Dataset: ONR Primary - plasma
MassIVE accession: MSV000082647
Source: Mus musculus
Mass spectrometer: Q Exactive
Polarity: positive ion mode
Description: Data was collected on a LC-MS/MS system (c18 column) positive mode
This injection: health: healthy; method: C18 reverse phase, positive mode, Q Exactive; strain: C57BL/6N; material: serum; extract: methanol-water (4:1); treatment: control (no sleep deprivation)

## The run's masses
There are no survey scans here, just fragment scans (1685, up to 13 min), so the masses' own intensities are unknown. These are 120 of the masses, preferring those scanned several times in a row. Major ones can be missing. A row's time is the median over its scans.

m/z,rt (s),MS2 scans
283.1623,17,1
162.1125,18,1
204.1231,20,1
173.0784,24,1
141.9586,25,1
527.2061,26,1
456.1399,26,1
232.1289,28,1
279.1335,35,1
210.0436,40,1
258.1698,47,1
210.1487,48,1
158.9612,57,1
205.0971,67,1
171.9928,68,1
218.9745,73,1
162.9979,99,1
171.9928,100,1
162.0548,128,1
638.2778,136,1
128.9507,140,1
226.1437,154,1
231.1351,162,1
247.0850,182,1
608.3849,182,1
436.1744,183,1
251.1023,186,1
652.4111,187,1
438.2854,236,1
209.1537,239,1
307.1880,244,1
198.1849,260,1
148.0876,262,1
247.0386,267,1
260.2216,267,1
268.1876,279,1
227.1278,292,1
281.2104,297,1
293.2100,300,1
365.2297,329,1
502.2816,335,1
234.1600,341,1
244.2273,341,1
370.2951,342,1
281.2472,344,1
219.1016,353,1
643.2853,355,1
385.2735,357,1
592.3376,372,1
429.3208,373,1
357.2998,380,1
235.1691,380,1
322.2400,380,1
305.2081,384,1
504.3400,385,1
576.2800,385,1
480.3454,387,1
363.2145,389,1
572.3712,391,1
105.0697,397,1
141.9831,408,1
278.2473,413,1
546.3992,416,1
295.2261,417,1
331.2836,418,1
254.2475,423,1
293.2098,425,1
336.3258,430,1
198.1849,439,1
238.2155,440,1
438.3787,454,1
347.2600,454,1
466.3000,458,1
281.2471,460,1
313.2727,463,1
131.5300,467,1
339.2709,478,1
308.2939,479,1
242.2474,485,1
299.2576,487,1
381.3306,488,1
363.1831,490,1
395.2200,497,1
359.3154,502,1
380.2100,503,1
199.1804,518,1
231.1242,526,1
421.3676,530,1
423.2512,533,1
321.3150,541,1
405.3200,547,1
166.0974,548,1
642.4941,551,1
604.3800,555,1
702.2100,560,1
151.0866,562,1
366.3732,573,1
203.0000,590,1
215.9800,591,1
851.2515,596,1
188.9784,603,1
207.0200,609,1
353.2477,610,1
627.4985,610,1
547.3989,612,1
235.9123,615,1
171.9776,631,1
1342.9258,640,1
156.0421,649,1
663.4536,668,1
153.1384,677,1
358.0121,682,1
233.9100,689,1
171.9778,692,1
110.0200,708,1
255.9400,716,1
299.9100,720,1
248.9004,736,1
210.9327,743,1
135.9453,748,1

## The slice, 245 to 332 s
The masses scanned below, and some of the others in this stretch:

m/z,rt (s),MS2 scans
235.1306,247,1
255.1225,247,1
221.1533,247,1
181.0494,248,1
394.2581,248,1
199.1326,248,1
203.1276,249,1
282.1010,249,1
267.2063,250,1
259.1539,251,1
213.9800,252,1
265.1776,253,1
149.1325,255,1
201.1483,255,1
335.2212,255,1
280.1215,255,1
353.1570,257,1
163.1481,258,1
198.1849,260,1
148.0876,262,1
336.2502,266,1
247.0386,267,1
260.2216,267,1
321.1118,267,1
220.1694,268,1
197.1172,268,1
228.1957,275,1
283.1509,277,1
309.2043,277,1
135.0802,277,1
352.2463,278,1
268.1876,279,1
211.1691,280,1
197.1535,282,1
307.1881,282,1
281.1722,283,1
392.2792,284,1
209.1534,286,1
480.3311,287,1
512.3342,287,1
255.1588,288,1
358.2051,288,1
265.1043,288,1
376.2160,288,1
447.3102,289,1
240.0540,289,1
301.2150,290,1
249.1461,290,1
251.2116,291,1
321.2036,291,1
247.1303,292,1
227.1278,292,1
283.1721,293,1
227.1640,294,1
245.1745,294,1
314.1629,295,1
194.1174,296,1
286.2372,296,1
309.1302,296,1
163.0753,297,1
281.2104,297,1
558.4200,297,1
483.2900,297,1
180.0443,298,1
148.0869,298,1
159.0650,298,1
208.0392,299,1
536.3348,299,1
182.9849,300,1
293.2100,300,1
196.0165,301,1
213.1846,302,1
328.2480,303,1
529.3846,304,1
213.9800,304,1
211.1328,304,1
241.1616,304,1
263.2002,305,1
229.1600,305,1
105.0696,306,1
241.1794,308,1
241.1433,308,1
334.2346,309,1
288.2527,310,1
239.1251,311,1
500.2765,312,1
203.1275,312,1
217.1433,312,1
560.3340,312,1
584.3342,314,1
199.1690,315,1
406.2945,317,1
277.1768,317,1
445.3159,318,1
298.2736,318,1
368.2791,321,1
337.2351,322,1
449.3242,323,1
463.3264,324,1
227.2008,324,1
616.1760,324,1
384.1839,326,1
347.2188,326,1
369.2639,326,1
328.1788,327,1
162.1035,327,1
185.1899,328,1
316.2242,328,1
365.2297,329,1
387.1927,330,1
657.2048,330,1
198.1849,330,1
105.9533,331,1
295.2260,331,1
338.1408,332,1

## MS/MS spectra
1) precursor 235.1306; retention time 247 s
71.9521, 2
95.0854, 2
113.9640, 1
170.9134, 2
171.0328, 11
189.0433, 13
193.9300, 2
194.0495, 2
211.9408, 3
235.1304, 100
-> Best ion formula, uncertain: C12H20NaO3+. This ion alone may not settle the call.

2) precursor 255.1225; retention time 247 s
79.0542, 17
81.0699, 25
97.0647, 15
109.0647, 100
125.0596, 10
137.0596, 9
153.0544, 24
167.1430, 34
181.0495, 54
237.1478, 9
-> Neutral losses: C6H10O4 to 109.0647. Ion C13H19O5+, likely [M+H]+ of C13H18O5; structure open.

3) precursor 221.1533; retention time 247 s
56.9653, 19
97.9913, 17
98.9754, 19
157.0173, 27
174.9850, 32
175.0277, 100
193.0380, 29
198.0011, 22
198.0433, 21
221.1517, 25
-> The ion is C14H21O2+. This scan alone may not settle the call. Much of the strong signal is not assigned to this ion.

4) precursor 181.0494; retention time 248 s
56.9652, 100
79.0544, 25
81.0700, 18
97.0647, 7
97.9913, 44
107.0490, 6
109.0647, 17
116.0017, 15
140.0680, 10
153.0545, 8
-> Best ion formula, uncertain: C9H9O4+. This spectrum alone may not be enough to confirm it. Much of the strong signal is not assigned to this ion.

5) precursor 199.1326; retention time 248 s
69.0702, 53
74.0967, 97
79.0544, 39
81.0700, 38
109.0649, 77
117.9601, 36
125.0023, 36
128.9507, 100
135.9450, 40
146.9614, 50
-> Best ion formula, uncertain: C11H19O3+. Much of the strong signal is not assigned to this ion.

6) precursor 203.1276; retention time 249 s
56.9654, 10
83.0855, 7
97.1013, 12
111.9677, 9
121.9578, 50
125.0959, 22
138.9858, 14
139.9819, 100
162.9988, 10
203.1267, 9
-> Best ion formula, uncertain: C10H19O4+. This spectrum alone may not be enough to confirm it. Much of the strong signal is not assigned to this ion.

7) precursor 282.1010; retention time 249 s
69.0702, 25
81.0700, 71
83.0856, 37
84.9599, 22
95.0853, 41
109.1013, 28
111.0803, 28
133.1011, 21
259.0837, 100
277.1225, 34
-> Reads as metal adduct ion. This scan alone may not settle the call.

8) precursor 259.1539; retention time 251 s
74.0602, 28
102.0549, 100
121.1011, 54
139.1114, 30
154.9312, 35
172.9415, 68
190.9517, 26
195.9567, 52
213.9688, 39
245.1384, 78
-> Best ion formula, uncertain: C13H23O5+. This scan alone may not settle the call. Much of the strong signal is not assigned to this ion.

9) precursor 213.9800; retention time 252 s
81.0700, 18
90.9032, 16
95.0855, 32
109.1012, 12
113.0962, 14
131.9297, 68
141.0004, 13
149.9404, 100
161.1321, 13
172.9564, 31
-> Reads as inorganic or metal-containing ion. This scan alone may not settle the call.

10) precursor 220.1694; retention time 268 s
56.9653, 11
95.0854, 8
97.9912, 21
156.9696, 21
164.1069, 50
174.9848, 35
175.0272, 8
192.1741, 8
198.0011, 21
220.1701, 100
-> Neutral losses: CO to 192.1741, C4H8 to 164.1069. Best ion formula, uncertain: C14H22NO+.

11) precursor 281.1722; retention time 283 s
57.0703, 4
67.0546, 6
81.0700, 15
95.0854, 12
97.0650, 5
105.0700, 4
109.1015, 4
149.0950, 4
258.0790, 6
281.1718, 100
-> Best ion formula, uncertain: C14H26NaO4+. This ion alone may not settle the call.

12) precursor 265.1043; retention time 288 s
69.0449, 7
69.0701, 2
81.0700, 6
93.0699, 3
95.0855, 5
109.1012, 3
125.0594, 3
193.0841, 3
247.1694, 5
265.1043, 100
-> Best ion formula, uncertain: C12H18NaO5+. This scan alone may not settle the call.

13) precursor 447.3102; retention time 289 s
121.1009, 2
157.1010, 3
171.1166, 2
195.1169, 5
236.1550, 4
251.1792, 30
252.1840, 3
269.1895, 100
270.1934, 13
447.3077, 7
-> Ion C27H43O5+, likely [M+H]+ of C27H42O5; structure open.

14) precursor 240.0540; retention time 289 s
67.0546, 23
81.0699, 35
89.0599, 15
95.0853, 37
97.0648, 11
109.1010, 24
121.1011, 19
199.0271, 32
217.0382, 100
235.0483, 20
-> Fragments with one fitting formula: 97.0648 C6H9O+, 95.0853 C7H11+, 89.0599 C4H9O2+, 81.0699 C6H9+, 67.0546 C5H7+. No formula scored well. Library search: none.

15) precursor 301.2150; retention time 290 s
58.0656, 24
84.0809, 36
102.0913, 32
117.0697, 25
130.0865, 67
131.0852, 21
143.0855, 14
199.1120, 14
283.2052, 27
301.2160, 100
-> Neutral losses: H2O to 283.2052. Fragments with one fitting formula: 143.0855 C11H11+, 131.0852 C10H11+, 117.0697 C9H9+, 84.0809 C5H10N+, 58.0656 C3H8N+. No formula scored well. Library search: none.

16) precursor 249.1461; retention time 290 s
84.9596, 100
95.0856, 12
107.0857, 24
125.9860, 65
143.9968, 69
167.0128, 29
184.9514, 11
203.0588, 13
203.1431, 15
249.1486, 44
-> The ion is C13H22NaO3+. This ion alone may not settle the call. Much of the strong signal is not assigned to this ion.

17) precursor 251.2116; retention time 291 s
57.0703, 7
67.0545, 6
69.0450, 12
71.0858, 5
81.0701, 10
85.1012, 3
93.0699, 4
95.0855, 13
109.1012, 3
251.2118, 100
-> Fragments with one fitting formula: 95.0855 C7H11+, 81.0701 C6H9+, 69.0450 C3H5N2+, 67.0545 C5H7+, 57.0703 C4H9+. Candidate ion formulas, none certain: C15H27N2O+ 0.75. Top candidate: [M+H]+ of C15H26N2O. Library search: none.

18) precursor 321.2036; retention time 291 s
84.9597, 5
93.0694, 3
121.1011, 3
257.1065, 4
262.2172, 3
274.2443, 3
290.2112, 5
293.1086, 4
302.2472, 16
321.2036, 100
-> Best ion formula, uncertain: C17H30NaO4+. This ion alone may not settle the call.

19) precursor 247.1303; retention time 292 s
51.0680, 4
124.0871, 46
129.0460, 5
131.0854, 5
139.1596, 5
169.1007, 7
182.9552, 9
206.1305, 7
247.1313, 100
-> The ion is C13H20NaO3+. This ion alone may not settle the call.

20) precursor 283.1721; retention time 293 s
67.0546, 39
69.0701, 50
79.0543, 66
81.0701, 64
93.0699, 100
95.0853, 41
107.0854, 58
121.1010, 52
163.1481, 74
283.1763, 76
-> Fragments with one fitting formula: 163.1481 C12H19+, 107.0854 C8H11+, 93.0699 C7H9+, 81.0701 C6H9+, 79.0543 C6H7+. Candidate ion formulas, none certain: C16H27O2S+ 0.86. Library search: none.

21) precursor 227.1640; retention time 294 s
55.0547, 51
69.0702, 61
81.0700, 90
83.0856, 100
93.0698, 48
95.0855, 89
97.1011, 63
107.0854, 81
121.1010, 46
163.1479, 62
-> Neutral losses: CH2O2 + H2O to 163.1479. Tentatively Brassylic acid, O=C(O)CCCCCCCCCCCC(=O)O or a related isomer (C13H24O4, [M+H-H2O]+).

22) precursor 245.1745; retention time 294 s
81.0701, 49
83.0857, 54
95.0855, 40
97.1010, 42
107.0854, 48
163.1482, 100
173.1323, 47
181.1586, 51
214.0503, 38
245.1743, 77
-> Elutes with scan 21, and together they fit one molecule, C13H24O4, as [M+H-H2O]+ there and [M+H]+ here. Assigned ions: 181.1586 C12H21O+, 163.1482 C12H19+, 83.0857 C6H11+. Brassylic acid, C13H24O4, [M+H]+, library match (level 2). SMILES O=C(O)CCCCCCCCCCCC(=O)O In shorthand, FA 13:1;O2. Chain isomers are possible.

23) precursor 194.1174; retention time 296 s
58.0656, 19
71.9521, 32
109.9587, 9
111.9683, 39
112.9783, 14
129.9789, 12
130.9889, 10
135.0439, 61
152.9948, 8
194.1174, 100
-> Neutral losses: C3H9N to 135.0439. Fragment formulas: 135.0439 C8H7O2+, 58.0656 C3H8N+. Ion C11H16NO2+, likely [M]+ of C11H16NO2; structure open.

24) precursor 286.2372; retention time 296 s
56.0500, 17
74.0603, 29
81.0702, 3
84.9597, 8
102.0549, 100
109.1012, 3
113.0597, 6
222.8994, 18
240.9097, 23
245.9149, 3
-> Ion C16H32NO3+, likely [M+H]+ of C16H31NO3; structure open. This scan alone may not settle the call.

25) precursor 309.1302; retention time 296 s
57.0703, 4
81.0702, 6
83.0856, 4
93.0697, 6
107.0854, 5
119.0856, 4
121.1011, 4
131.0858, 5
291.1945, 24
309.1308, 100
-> Best ion formula, uncertain: C14H22NaO6+. This ion alone may not settle the call.

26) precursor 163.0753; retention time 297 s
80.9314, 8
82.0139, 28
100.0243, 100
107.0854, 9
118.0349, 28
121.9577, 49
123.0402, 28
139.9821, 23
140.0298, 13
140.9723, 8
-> Best ion formula, uncertain: C10H11O2+. This spectrum alone may not be enough to confirm it. Much of the strong signal is not assigned to this ion.

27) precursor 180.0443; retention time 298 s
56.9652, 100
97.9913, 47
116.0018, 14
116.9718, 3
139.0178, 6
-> Reads as calcium adduct ion (CaC6H10N3O+).

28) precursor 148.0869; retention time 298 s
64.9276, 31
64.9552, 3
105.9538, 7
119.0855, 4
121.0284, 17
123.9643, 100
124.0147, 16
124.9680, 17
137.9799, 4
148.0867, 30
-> Best ion formula, uncertain: C8H10N3+. This spectrum alone may not be enough to confirm it. Much of the strong signal is not assigned to this ion.

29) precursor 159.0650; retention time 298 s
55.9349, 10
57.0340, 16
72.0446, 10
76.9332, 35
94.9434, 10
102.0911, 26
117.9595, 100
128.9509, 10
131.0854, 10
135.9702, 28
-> Best ion formula, uncertain: C7H11O4+. This scan alone may not settle the call. Much of the strong signal is not assigned to this ion.

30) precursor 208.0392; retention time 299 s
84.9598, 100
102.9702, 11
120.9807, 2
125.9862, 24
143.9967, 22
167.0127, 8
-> Reads as calcium adduct ion (CaC7H10N3O2+).

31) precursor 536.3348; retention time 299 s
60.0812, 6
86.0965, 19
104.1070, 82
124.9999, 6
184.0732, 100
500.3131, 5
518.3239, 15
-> Neutral losses: H2O to 518.3239. Tentatively the lipid LPC 18:2;O (C26H50NO8P, [M+H]+).

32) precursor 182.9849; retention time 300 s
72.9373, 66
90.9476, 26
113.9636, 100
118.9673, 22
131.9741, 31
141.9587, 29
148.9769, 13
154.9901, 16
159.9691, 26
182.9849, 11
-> Reads as inorganic or metal-containing ion.

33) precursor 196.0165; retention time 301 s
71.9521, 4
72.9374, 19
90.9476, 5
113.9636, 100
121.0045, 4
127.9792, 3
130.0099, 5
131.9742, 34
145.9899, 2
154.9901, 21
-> Reads as inorganic or metal-containing ion.

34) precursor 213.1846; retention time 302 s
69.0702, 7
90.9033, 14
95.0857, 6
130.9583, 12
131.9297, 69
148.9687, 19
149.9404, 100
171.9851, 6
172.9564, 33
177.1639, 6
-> Reads as inorganic or metal-containing ion.

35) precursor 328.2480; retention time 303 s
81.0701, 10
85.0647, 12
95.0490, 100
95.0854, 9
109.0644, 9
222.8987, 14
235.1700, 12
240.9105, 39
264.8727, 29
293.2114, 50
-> Neutral losses: H2O + NH3 to 293.2114. Best ion formula, uncertain: C18H34NO4+.

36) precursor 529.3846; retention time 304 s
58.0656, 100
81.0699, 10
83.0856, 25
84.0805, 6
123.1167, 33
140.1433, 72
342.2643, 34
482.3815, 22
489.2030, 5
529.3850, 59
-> Ion C28H53N2O7+, likely [M+H]+ of C28H52N2O7; structure open.

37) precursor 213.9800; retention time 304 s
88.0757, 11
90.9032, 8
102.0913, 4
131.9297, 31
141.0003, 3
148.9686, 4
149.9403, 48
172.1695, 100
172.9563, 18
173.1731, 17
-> Reads as inorganic or metal-containing ion. This scan alone may not settle the call.

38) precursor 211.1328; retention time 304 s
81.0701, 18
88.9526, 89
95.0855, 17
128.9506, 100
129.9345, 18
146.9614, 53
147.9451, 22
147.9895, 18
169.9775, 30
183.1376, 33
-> Neutral losses: CO to 183.1376. Best ion formula, uncertain: C12H19O3+. Much of the strong signal is not assigned to this ion.

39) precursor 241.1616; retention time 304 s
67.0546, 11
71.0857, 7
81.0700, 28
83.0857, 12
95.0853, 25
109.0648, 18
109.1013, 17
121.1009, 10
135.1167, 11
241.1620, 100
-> Assigned product ions: 95.0853 C7H11+, 81.0700 C6H9+. Ion C14H25OS+, likely [M+H]+ of C14H24OS; structure open.

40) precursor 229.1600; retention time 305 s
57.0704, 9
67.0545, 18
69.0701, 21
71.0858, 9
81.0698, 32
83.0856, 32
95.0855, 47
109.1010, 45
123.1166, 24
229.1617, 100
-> Best ion formula, uncertain: C13H23O3+. The selected precursor is its M+2 isotope peak.

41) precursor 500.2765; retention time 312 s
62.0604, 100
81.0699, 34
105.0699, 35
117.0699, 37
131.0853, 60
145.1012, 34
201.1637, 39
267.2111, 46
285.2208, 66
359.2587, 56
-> Fragment formulas: 359.2587 C23H35O3+, 285.2208 C20H29O+, 267.2111 C20H27+, 201.1637 C15H21+, 131.0853 C10H11+, 62.0604 C2H8NO+. Level 3: LPE 20:5 | C25H42NO7P | [M+H]+.

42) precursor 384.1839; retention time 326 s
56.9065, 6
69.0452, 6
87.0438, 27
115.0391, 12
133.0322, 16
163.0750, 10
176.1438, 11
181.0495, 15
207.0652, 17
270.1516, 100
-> Candidate ion formulas, none certain: C19H30NO5S+ 0.84. Top candidate: [M+H]+ of C19H29NO5S. Under C19H30NO5S+: peaks explained: 270.1516 C14H24NO2S+, 87.0438 C4H7O2+. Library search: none.

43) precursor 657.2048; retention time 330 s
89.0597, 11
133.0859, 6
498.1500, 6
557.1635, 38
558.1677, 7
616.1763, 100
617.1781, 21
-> Fragments with one fitting formula: 133.0859 C6H13O3+, 89.0597 C4H9O2+. No formula scored well. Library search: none.

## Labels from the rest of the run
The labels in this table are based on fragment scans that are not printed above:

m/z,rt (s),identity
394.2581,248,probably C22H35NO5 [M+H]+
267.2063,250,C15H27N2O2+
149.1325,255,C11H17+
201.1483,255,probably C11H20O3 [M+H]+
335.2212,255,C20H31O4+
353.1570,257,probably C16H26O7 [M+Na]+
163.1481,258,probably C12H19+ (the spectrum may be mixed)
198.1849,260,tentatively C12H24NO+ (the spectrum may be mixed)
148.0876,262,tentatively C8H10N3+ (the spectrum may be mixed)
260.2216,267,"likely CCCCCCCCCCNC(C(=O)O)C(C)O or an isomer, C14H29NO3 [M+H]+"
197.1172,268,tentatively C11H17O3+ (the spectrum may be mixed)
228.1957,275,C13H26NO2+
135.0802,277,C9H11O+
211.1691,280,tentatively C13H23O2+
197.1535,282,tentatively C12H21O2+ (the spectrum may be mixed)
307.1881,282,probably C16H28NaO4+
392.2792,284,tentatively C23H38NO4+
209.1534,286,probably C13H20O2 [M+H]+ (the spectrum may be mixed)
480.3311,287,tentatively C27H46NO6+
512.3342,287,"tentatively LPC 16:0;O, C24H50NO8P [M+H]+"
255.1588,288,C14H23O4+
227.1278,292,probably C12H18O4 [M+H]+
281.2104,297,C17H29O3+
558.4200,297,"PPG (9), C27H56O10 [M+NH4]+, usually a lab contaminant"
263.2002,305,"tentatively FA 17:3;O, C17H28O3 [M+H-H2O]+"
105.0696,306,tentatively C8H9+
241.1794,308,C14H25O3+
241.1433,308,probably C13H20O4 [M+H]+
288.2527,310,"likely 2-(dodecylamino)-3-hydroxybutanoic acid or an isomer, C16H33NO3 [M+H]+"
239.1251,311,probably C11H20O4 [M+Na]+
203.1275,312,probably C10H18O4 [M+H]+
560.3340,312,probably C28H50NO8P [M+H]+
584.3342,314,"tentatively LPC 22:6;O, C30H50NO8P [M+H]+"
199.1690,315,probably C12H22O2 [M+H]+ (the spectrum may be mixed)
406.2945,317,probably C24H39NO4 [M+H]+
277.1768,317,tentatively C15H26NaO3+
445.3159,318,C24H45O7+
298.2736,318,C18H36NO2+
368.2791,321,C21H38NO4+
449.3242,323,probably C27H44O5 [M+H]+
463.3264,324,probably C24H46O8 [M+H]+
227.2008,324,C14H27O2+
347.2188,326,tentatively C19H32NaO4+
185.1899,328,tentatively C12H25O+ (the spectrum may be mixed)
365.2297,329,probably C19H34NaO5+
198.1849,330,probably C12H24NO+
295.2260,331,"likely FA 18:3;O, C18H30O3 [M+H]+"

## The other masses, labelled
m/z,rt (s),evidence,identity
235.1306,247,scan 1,tentatively C12H20NaO3+
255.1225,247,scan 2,probably C13H18O5 [M+H]+
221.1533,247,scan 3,probably C14H21O2+ (the spectrum may be mixed)
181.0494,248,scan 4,tentatively C9H9O4+ (the spectrum may be mixed)
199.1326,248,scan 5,tentatively C11H19O3+ (the spectrum may be mixed)
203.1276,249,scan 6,tentatively C10H19O4+ (the spectrum may be mixed)
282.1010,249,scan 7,probably a metal adduct ion
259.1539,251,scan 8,tentatively C13H23O5+ (the spectrum may be mixed)
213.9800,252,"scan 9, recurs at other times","probably an inorganic or metal-containing ion (perhaps background, or a peak's tail)"
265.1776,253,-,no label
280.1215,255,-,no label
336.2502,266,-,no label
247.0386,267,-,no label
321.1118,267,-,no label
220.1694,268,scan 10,tentatively C14H22NO+
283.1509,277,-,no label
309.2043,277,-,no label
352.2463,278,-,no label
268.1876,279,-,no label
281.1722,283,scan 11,tentatively C14H26NaO4+
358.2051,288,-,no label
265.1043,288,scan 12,tentatively C12H18NaO5+
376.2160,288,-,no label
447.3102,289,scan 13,probably C27H42O5 [M+H]+
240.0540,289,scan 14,no label
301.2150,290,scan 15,no label
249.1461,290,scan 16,probably C13H22NaO3+ (the spectrum may be mixed)
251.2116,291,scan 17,no label
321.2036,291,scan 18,tentatively C17H30NaO4+
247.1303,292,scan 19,probably C13H20NaO3+
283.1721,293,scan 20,no label
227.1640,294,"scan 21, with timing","probably [M+H-H2O]+ of the molecule that gives 245.1745 (putatively Brassylic acid or an isomer), usually a lab contaminant"
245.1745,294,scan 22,"putatively Brassylic acid or an isomer, C13H24O4 [M+H]+, usually a lab contaminant"
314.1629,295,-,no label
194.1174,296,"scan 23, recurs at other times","probably C11H16NO2 [M]+ (perhaps background, or a peak's tail)"
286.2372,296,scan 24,probably C16H31NO3 [M+H]+
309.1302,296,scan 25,tentatively C14H22NaO6+
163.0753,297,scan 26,tentatively C10H11O2+ (the spectrum may be mixed)
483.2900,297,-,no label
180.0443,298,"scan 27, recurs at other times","probably a calcium adduct ion (perhaps background, or a peak's tail)"
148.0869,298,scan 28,tentatively C8H10N3+ (the spectrum may be mixed)
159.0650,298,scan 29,tentatively C7H11O4+ (the spectrum may be mixed)
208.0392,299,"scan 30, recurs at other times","probably a calcium adduct ion (perhaps background, or a peak's tail)"
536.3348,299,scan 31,"tentatively LPC 18:2;O, C26H50NO8P [M+H]+"
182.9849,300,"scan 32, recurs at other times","probably an inorganic or metal-containing ion (perhaps background, or a peak's tail)"
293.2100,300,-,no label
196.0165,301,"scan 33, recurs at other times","probably an inorganic or metal-containing ion (perhaps background, or a peak's tail)"
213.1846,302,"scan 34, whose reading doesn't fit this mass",no label
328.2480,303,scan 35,tentatively C18H34NO4+
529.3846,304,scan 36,probably C28H52N2O7 [M+H]+
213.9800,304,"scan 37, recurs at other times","probably an inorganic or metal-containing ion (perhaps background, or a peak's tail)"
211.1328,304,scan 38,tentatively C12H19O3+ (the spectrum may be mixed)
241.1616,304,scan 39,probably C14H24OS [M+H]+
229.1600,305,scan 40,perhaps an isotope peak of C13H23O3+
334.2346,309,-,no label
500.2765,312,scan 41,"LPE 20:5, C25H42NO7P [M+H]+"
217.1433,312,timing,probably [M+H]+ of the molecule that gives 239.1251 (C11H20O4)
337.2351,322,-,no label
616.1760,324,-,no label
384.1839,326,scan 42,no label
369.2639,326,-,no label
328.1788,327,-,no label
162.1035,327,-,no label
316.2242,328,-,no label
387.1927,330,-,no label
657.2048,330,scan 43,no label
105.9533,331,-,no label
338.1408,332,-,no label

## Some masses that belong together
- At 294 s, 2 masses probably come from one molecule, putatively Brassylic acid or an isomer (C13H24O4), usually a lab contaminant: 245.1745 [M+H]+ and 227.1640 [M+H-H2O]+.
- At 311 s, 2 masses probably come from one molecule, C11H20O4: 239.1251 [M+Na]+ and 217.1433 [M+H]+.